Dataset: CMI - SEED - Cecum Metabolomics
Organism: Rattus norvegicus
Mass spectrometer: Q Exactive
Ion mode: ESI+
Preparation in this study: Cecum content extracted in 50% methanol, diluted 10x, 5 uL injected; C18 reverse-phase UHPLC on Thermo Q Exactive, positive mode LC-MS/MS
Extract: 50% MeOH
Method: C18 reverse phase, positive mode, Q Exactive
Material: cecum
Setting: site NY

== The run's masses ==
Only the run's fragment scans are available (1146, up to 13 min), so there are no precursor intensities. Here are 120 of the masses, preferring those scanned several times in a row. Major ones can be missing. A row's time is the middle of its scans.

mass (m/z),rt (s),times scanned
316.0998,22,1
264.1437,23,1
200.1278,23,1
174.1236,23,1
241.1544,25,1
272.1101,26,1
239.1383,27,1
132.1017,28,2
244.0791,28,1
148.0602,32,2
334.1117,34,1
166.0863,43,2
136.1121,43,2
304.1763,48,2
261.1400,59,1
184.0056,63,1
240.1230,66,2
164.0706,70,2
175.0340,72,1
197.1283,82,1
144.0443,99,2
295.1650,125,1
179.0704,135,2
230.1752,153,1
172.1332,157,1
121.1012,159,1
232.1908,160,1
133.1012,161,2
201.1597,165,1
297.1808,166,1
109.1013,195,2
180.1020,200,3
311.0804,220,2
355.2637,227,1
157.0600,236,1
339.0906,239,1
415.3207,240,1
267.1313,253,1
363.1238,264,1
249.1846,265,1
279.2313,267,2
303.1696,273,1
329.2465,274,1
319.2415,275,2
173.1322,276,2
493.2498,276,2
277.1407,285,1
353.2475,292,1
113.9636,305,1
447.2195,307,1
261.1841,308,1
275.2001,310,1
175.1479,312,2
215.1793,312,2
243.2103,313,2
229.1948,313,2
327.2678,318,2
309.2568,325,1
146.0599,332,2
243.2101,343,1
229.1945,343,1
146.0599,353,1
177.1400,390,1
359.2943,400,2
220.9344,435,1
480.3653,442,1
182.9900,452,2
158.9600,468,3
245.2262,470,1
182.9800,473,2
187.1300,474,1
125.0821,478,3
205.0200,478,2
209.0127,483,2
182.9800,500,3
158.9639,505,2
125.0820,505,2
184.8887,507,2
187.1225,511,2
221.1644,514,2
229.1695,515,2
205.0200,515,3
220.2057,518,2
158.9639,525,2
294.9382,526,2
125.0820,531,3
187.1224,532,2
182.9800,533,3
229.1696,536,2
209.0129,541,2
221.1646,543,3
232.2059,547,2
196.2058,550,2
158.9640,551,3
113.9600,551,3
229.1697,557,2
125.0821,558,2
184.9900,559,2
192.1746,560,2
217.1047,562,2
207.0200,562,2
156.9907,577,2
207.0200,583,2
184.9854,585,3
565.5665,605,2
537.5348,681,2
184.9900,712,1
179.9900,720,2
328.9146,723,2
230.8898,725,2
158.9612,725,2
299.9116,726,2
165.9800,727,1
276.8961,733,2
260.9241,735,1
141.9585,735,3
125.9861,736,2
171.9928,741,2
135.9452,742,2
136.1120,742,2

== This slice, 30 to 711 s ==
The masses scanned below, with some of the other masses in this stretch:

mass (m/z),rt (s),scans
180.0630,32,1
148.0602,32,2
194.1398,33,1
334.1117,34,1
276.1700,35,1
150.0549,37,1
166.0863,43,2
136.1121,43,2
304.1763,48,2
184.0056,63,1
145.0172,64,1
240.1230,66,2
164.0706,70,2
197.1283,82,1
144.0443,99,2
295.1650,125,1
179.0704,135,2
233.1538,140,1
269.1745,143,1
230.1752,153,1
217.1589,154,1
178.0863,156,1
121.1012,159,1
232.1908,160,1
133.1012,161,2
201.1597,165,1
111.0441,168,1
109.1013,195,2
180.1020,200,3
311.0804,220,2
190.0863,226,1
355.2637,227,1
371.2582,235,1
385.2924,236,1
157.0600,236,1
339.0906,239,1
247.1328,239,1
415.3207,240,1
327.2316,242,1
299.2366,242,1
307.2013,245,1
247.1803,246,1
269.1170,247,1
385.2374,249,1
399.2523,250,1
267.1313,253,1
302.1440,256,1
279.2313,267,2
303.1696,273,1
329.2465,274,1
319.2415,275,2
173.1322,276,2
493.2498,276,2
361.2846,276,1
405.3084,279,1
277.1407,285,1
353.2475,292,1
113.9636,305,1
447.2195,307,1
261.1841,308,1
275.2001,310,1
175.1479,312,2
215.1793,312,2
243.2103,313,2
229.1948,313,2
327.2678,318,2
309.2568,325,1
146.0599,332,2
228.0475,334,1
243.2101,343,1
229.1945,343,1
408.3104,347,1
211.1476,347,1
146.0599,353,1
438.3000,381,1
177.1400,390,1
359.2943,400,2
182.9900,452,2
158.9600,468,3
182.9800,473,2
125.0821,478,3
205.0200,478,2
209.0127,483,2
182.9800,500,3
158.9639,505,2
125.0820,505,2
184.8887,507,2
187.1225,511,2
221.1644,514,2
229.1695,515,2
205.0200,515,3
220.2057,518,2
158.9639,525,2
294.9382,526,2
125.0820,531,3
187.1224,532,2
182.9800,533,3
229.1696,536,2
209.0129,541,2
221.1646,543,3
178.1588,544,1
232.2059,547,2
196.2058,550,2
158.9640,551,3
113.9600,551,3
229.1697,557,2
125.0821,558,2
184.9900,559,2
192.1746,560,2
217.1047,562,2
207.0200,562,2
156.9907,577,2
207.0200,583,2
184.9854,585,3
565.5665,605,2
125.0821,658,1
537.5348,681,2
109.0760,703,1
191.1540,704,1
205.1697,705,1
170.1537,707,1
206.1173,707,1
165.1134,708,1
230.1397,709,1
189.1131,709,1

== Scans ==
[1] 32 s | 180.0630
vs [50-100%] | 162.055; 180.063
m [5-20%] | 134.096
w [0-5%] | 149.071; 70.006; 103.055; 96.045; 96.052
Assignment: Ion formula C7H11NNaO3+; adduct and structure open. Another ion of the same compound would help confirm this.

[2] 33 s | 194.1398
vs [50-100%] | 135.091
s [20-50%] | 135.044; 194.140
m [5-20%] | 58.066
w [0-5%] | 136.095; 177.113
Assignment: Assigned ions: 135.091 C8H11N2+, 58.066 C3H8N+. Ion C9H16N5+, likely [M+H]+ of C9H15N5; structure open. Confidence 0.92.

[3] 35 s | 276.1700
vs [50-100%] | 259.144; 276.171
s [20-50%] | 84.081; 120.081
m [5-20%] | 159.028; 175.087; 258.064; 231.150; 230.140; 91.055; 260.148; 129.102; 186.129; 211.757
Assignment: Assigned ions: 259.144 C15H19N2O2+, 120.081 C8H10N+, 84.081 C5H10N+. Ion formula C15H22N3O2+; adduct and structure open. Confidence 1.00. Class: Carboxylic acids and derivatives.
Possible structures for C15H21N3O2 [M+H]+ (probability):
  3-(4-aminobutyl)-6-benzylpiperazine-2,5-dione, NCCCCC1NC(=O)C(Cc2ccccc2)NC1=O 0.41
  not listed 0.59

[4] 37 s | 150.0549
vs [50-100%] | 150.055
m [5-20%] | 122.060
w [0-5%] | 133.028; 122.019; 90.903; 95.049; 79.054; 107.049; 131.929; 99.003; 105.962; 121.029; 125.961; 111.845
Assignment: Peaks explained: 133.028 C8H5O2+, 122.060 C7H8NO+, 95.049 C6H7O+, 79.054 C6H7+. Ion formula C8H8NO2+; adduct and structure open. Confidence 1.00.

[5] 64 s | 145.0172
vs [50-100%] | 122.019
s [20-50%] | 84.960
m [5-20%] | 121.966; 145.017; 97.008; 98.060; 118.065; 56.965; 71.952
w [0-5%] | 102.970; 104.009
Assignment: No annotation.

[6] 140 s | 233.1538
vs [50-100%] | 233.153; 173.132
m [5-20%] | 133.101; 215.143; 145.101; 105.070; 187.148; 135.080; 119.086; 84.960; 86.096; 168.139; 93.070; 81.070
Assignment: Fragments: 173.132 C13H17+, 133.101 C10H13+. Level 4: C15H21O2+.

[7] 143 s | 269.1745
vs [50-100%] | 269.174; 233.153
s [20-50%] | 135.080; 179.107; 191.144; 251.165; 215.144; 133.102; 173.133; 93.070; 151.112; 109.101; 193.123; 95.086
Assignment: Peaks explained: 251.165 C15H23O3+, 233.153 C15H21O2+, 191.144 C13H19O+, 179.107 C11H15O2+, 135.080 C9H11O+, 133.102 C10H13+. Ion C15H25O4+, likely [M+H]+ of C15H24O4; structure open. Confidence 0.87.
Possible structures for C15H24O4 [M+H]+ (probability):
  Deoxydihydro-artemisinin, CC1CCC2C(C)C(O)OC3OC4(C)CCC1C32O4 0.10
  CC1CCC2C(C)COC3OC4(C)CCC1C32OO4 0.03
  not listed 0.87

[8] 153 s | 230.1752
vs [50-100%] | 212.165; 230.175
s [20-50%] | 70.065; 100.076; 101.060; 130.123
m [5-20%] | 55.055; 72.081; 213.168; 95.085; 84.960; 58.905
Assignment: Fragments: 212.165 C12H22NO2+, 101.060 C5H9O2+, 100.076 C5H10NO+, 70.065 C4H8N+. Ion formula C12H24NO3+; adduct and structure open. Confidence 1.00.

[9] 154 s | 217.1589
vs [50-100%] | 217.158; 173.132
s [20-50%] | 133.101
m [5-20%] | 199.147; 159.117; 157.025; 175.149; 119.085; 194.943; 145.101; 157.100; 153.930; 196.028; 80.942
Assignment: Ion formula C15H21O+; adduct and structure open. Confidence 0.99.

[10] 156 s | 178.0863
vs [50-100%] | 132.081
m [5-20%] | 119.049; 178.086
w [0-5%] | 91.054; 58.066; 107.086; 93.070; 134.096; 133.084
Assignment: Assigned product ions: 132.081 C9H10N+, 119.049 C8H7O+. Ion C10H12NO2+, likely [M+H]+ of C10H11NO2; structure open. Confidence 0.94.
Possible structures for C10H11NO2 [M+H]+ (probability):
  1,2,3,4-Tetrahydroisoquinoline-3-carboxylic acid, O=C(O)C1Cc2ccccc2CN1 0.12
  O=C(O)C1NCCc2ccccc21 0.03
  not listed 0.85

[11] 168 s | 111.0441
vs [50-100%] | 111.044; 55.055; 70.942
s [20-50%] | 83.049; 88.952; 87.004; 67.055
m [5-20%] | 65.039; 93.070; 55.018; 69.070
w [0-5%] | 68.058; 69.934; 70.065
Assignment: Fragments: 83.049 C5H7O+, 67.055 C5H7+, 65.039 C5H5+, 55.055 C4H7+. Ion formula C6H7O2+; adduct and structure open. Confidence 1.00.

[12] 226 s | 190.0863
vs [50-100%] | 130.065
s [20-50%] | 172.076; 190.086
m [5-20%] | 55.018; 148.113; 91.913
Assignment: Peaks explained: 172.076 C11H10NO+, 130.065 C9H8N+, 55.018 C3H3O+. Ion C11H12NO2+, likely [M+H]+ of C11H11NO2; structure open. Confidence 0.98. Class: Indoles and derivatives.
Possible structures for C11H11NO2 [M+H]+ (probability):
  Indole-3-propionic acid, O=C(O)CCc1c[nH]c2ccccc12 0.44
  not listed 0.56

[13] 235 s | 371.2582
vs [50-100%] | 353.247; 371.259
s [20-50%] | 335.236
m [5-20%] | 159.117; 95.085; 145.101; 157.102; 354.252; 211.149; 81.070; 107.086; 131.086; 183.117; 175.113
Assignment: Assigned product ions: 353.247 C24H33O2+, 335.236 C24H31O+, 159.117 C12H15+, 95.085 C7H11+. Ion formula C24H35O3+; adduct and structure open. Confidence 1.00. Class: Steroids and steroid derivatives.

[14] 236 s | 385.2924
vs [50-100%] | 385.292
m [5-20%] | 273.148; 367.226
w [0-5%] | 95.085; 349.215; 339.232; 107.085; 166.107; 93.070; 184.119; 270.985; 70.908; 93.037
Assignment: Low-mass fragments fit 166.107 C6H16NO4+, 107.085 C8H11+, 95.085 C7H11+, 93.070 C7H9+.

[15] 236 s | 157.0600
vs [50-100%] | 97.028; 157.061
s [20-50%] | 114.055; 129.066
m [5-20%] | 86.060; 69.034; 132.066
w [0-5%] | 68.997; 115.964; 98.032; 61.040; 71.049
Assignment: Ion formula C6H9N2O3+; adduct and structure open. Confidence 1.00. Class: Diazines. Possibly formed in the source.

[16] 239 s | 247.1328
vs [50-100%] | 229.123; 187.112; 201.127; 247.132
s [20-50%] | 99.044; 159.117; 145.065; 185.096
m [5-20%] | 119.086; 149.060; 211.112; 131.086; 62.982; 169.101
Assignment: Fragments: 229.123 C15H17O2+, 201.127 C14H17O+, 187.112 C13H15O+, 159.117 C12H15+, 145.065 C10H9O+, 99.044 C5H7O2+. Ion formula C15H19O3+; adduct and structure open. Confidence 1.00.

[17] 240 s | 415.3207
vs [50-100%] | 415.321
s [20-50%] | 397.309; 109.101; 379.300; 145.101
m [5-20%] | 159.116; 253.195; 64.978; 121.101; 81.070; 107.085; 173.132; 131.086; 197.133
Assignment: Fragment formulas: 397.309 C27H41O2+, 379.300 C27H39O+, 145.101 C11H13+, 109.101 C8H13+. Ion formula C27H43O3+; adduct and structure open. Confidence 1.00. Class: Steroids and steroid derivatives.

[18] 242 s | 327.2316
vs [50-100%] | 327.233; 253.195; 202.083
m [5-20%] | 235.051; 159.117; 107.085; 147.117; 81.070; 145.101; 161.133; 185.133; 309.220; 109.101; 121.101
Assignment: Assigned product ions: 253.195 C19H25+, 159.117 C12H15+, 147.117 C11H15+, 107.085 C8H11+. Ion formula C22H31O2+; adduct and structure open. Confidence 1.00.

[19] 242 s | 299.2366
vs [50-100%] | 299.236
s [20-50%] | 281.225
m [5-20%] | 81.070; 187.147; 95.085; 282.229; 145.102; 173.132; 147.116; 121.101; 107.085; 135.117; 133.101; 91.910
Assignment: Fragment formulas: 281.225 C21H29+, 187.147 C14H19+, 81.070 C6H9+. Ion formula C21H31O+; adduct and structure open. Confidence 1.00. Class: Steroids and steroid derivatives.

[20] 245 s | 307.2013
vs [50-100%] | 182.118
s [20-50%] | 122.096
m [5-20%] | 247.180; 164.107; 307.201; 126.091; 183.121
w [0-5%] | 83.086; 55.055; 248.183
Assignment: Peaks explained: 247.180 C15H23N2O+, 182.118 C10H16NO2+, 122.096 C8H12N+. Tentative composition C17H27N2O3+. Confidence 0.51.

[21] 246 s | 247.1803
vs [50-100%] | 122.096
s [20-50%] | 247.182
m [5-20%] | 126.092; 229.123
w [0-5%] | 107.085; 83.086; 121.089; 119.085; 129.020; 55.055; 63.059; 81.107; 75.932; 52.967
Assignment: Fragment formulas: 126.092 C7H12NO+, 122.096 C8H12N+, 107.085 C8H11+. Ion formula C15H23N2O+; adduct and structure open. Confidence 0.98.

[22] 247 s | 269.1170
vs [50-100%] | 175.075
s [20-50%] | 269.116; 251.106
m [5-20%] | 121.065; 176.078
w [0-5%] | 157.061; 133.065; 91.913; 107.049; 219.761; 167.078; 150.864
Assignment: Peaks explained: 251.106 C17H15O2+, 175.075 C11H11O2+, 133.065 C9H9O+, 121.065 C8H9O+. Ion formula C17H17O3+; adduct and structure open. Confidence 1.00.

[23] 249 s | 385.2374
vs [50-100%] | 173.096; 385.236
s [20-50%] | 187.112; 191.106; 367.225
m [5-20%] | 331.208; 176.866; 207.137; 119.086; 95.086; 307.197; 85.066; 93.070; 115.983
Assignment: Ion formula C24H33O4+; adduct and structure open. Confidence 0.94. Class: Steroids and steroid derivatives.

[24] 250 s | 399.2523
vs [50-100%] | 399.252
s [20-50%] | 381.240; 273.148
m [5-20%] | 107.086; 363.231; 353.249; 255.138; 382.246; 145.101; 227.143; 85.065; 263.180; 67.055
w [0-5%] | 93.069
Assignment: Precursor loses 2 H2O to 363.231. Peaks explained: 273.148 C17H21O3+, 107.086 C8H11+. Ion formula C25H35O4+; adduct and structure open. Confidence 1.00.

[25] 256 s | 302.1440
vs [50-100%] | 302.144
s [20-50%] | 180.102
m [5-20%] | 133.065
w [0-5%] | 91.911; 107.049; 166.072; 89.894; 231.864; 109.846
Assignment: Low-mass fragments fit 166.072 C6H8N5O+.

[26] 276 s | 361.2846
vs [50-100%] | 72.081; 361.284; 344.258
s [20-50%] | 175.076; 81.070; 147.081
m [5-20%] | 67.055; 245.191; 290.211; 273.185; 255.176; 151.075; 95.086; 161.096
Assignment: Peaks explained: 344.258 C22H34NO2+, 175.076 C11H11O2+, 81.070 C6H9+, 72.081 C4H10N+. Ion formula C22H37N2O2+; adduct and structure open. Confidence 0.99.

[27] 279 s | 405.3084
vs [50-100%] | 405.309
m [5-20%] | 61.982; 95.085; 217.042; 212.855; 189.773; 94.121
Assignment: Ion formula C22H42N2NaO3+; adduct and structure open. Another ion of the same compound would help confirm this.

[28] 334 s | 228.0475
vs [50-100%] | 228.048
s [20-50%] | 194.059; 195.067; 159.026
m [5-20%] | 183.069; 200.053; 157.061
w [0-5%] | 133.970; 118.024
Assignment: Fragment formulas: 194.059 C13H8NO+, 159.026 C10H7S+. Ion formula C13H10NOS+; adduct and structure open. Confidence 1.00.

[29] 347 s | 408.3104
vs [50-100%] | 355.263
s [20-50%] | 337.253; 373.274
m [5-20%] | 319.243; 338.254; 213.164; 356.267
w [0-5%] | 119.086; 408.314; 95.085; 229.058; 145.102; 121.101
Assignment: Assigned ions: 373.274 C24H37O3+, 355.263 C24H35O2+, 337.253 C24H33O+, 319.243 C24H31+, 213.164 C16H21+, 119.086 C9H11+. Ion formula C24H42NO4+; adduct and structure open. Confidence 1.00. Class: Steroids and steroid derivatives.

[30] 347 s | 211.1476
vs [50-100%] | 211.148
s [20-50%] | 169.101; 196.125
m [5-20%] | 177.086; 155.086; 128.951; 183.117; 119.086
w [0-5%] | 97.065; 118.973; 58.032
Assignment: Assigned product ions: 183.117 C14H15+, 169.101 C13H13+, 155.086 C12H11+. Ion formula C16H19+; adduct and structure open. Confidence 1.00.

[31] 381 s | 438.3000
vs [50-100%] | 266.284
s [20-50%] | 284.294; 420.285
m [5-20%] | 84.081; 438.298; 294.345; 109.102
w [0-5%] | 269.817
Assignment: Fragments: 109.102 C8H13+, 84.081 C5H10N+. Formula C28H39NO3 ([M+H]+), rings plus double bonds: 10. No structure assigned.

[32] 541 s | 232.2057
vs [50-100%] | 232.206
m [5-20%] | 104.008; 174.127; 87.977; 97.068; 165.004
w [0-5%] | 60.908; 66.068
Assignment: Ion formula C16H26N+; adduct and structure open. A better scan would help confirm this.

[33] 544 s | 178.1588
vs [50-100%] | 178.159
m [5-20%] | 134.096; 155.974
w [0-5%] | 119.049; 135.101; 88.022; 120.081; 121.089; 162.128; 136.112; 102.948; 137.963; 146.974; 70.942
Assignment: Ion C12H20N+, likely [M+H]+ of C12H19N; structure open. Confidence 0.71.

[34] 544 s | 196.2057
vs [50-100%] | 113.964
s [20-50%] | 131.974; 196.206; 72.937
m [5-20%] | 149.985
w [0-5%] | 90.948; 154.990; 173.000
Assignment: Reads as inorganic or metal-containing ion. Confidence 0.80.

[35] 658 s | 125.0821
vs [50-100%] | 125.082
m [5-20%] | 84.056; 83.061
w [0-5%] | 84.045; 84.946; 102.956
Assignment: Assigned product ions: 84.056 C3H6N3+, 83.061 C4H7N2+. Ion formula C5H9N4+; adduct and structure open. Confidence 1.00.

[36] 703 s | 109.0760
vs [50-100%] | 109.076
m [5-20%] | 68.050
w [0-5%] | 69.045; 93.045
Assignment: Fragments: 69.045 C3H5N2+, 68.050 C4H6N+. Ion formula C6H9N2+; adduct and structure open. Confidence 1.00.

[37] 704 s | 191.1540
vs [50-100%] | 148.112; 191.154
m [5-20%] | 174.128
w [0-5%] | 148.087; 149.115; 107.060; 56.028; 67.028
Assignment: Fragment formulas: 174.128 C12H16N+, 148.112 C10H14N+. Ion C12H19N2+, likely [M+H]+ of C12H18N2; structure open. Confidence 0.90.

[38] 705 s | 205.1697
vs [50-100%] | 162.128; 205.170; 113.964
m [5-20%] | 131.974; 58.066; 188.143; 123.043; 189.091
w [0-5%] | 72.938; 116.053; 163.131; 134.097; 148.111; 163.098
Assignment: Fragments: 188.143 C13H18N+, 162.128 C11H16N+, 58.066 C3H8N+. Ion C13H21N2+, likely [M+H]+ of C13H20N2; structure open. Confidence 0.97.
Possible structures for C13H20N2 [M+H]+ (probability):
  1-(3,5-dimethylphenyl)-1,4-diazepane, Cc1cc(C)cc(N2CCCNCC2)c1 0.09
  1-(2,6-dimethylphenyl)-1,4-diazepane, Cc1cccc(C)c1N1CCCNCC1 0.05
  1-(3,4-dimethylphenyl)-1,4-diazepane, Cc1ccc(N2CCCNCC2)cc1C 0.05
  not listed 0.81

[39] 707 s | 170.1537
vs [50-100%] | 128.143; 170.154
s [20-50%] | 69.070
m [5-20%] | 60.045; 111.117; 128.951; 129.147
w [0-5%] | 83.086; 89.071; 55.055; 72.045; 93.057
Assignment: Assigned product ions: 128.143 C8H18N+, 111.117 C8H15+, 83.086 C6H11+, 69.070 C5H9+, 60.045 C2H6NO+. Ion formula C10H20NO+; adduct and structure open. Confidence 1.00.

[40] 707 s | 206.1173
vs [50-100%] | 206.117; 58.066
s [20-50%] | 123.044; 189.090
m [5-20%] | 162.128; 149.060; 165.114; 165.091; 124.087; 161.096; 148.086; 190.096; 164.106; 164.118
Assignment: Fragment formulas: 123.044 C7H7O2+, 58.066 C3H8N+. Ion formula C12H16NO2+; adduct and structure open. Confidence 0.99.

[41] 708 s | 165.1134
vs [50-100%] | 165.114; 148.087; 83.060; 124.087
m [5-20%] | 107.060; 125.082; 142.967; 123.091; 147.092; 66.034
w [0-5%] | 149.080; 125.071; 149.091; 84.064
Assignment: Assigned product ions: 148.087 C8H10N3+, 124.087 C6H10N3+, 107.060 C6H7N2+, 83.060 C4H7N2+. Ion formula C8H13N4+; adduct and structure open. Confidence 1.00.

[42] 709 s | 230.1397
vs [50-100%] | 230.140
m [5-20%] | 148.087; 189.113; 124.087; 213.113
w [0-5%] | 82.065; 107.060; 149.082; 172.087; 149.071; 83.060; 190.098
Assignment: Assigned ions: 213.113 C12H13N4+, 189.113 C10H13N4+, 148.087 C8H10N3+, 124.087 C6H10N3+. Ion formula C12H16N5+; adduct and structure open. Confidence 1.00. Class: Diazines.

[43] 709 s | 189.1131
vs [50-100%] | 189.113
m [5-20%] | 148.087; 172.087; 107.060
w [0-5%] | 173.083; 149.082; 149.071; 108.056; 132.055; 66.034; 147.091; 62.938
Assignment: Assigned ions: 173.083 C9H9N4+, 172.087 C10H10N3+, 149.082 C7H9N4+, 148.087 C8H10N3+, 108.056 C5H6N3+, 107.060 C6H7N2+. Ion formula C10H13N4+; adduct and structure open. Possibly formed in the source. Confidence 1.00.

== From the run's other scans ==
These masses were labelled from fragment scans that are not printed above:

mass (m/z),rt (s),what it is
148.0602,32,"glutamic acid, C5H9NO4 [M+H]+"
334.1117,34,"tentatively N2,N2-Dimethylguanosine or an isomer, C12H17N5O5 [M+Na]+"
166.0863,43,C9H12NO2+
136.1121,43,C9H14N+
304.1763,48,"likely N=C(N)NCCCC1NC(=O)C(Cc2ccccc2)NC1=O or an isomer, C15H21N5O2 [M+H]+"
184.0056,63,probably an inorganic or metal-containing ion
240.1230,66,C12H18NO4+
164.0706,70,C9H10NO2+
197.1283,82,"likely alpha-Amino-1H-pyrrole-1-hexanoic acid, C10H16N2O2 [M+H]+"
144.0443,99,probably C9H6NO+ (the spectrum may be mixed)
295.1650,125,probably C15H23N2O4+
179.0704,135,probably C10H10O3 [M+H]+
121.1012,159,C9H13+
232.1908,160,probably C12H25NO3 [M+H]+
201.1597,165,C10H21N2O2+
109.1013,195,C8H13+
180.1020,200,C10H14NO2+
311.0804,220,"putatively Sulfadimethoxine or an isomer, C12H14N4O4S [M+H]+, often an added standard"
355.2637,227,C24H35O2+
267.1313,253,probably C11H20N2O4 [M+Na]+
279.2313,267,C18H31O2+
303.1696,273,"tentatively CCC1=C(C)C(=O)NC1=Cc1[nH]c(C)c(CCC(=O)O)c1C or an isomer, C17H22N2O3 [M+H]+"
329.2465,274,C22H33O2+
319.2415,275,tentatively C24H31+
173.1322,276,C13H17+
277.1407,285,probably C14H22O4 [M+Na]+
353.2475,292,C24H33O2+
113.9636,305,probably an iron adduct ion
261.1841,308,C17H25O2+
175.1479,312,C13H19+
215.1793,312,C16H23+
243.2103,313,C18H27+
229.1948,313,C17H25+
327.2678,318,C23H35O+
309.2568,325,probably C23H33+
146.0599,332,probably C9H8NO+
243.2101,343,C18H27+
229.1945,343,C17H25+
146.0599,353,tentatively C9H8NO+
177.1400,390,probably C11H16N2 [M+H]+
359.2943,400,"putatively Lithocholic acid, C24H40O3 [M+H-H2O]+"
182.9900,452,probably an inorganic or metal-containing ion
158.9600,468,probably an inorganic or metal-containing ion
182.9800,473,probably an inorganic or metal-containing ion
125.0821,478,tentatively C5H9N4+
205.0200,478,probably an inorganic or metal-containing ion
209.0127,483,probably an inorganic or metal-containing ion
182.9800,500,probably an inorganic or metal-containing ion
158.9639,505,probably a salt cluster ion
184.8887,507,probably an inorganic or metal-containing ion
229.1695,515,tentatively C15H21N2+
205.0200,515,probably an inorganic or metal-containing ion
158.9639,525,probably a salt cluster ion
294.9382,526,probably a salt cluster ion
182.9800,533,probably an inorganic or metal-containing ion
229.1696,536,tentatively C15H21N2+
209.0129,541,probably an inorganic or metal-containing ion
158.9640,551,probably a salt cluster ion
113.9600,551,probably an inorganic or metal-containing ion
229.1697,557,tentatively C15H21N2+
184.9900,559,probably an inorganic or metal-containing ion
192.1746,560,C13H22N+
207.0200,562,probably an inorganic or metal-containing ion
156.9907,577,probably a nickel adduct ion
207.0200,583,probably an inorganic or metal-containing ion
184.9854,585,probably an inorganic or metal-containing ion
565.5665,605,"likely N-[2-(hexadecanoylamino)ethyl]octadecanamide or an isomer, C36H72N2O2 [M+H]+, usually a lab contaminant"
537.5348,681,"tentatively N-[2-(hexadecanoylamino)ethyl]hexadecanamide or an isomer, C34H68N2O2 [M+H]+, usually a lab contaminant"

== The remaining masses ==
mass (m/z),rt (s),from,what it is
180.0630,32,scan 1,probably C7H11NNaO3+
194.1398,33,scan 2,probably C9H15N5 [M+H]+
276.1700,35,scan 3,C15H22N3O2+
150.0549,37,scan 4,C8H8NO2+
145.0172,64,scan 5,not assigned
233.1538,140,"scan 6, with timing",probably [M+H-2H2O]+ of the molecule that gives 269.1745 (C15H24O4)
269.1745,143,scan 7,probably C15H24O4 [M+H]+
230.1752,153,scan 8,C12H24NO3+
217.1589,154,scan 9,C15H21O+
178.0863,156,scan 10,probably C10H11NO2 [M+H]+
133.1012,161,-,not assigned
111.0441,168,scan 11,C6H7O2+
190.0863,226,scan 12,probably C11H11NO2 [M+H]+
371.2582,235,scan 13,C24H35O3+
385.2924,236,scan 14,not assigned
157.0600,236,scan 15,C6H9N2O3+
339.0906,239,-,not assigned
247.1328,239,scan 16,C15H19O3+
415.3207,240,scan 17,C27H43O3+
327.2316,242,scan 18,C22H31O2+
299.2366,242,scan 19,C21H31O+
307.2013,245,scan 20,tentatively C17H27N2O3+
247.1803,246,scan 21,C15H23N2O+
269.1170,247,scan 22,C17H17O3+
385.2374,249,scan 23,C24H33O4+
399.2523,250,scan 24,C25H35O4+
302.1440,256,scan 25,not assigned
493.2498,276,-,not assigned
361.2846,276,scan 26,C22H37N2O2+
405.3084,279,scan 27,probably C22H42N2NaO3+
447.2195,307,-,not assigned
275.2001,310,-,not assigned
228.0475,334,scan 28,C13H10NOS+
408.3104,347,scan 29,C24H42NO4+
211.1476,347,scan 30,C16H19+
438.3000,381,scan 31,probably C28H39NO3 [M+H]+
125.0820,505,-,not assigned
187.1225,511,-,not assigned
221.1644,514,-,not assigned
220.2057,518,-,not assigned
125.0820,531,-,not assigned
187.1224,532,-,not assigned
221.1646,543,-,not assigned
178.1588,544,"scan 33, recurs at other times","probably C12H19N [M+H]+ (perhaps background, or a peak's tail)"
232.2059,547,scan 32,probably C16H26N+
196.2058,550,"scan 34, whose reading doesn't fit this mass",not assigned
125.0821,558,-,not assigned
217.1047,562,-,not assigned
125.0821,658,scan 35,C5H9N4+
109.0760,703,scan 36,C6H9N2+
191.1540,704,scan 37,probably C12H18N2 [M+H]+
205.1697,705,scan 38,probably C13H20N2 [M+H]+
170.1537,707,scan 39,C10H20NO+
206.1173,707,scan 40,C12H16NO2+
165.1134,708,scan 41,C8H13N4+
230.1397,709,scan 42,C12H16N5+
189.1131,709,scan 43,C10H13N4+

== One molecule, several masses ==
- At 143 s, 2 masses probably come from one molecule, C15H24O4: 269.1745 [M+H]+ and 233.1538 [M+H-2H2O]+.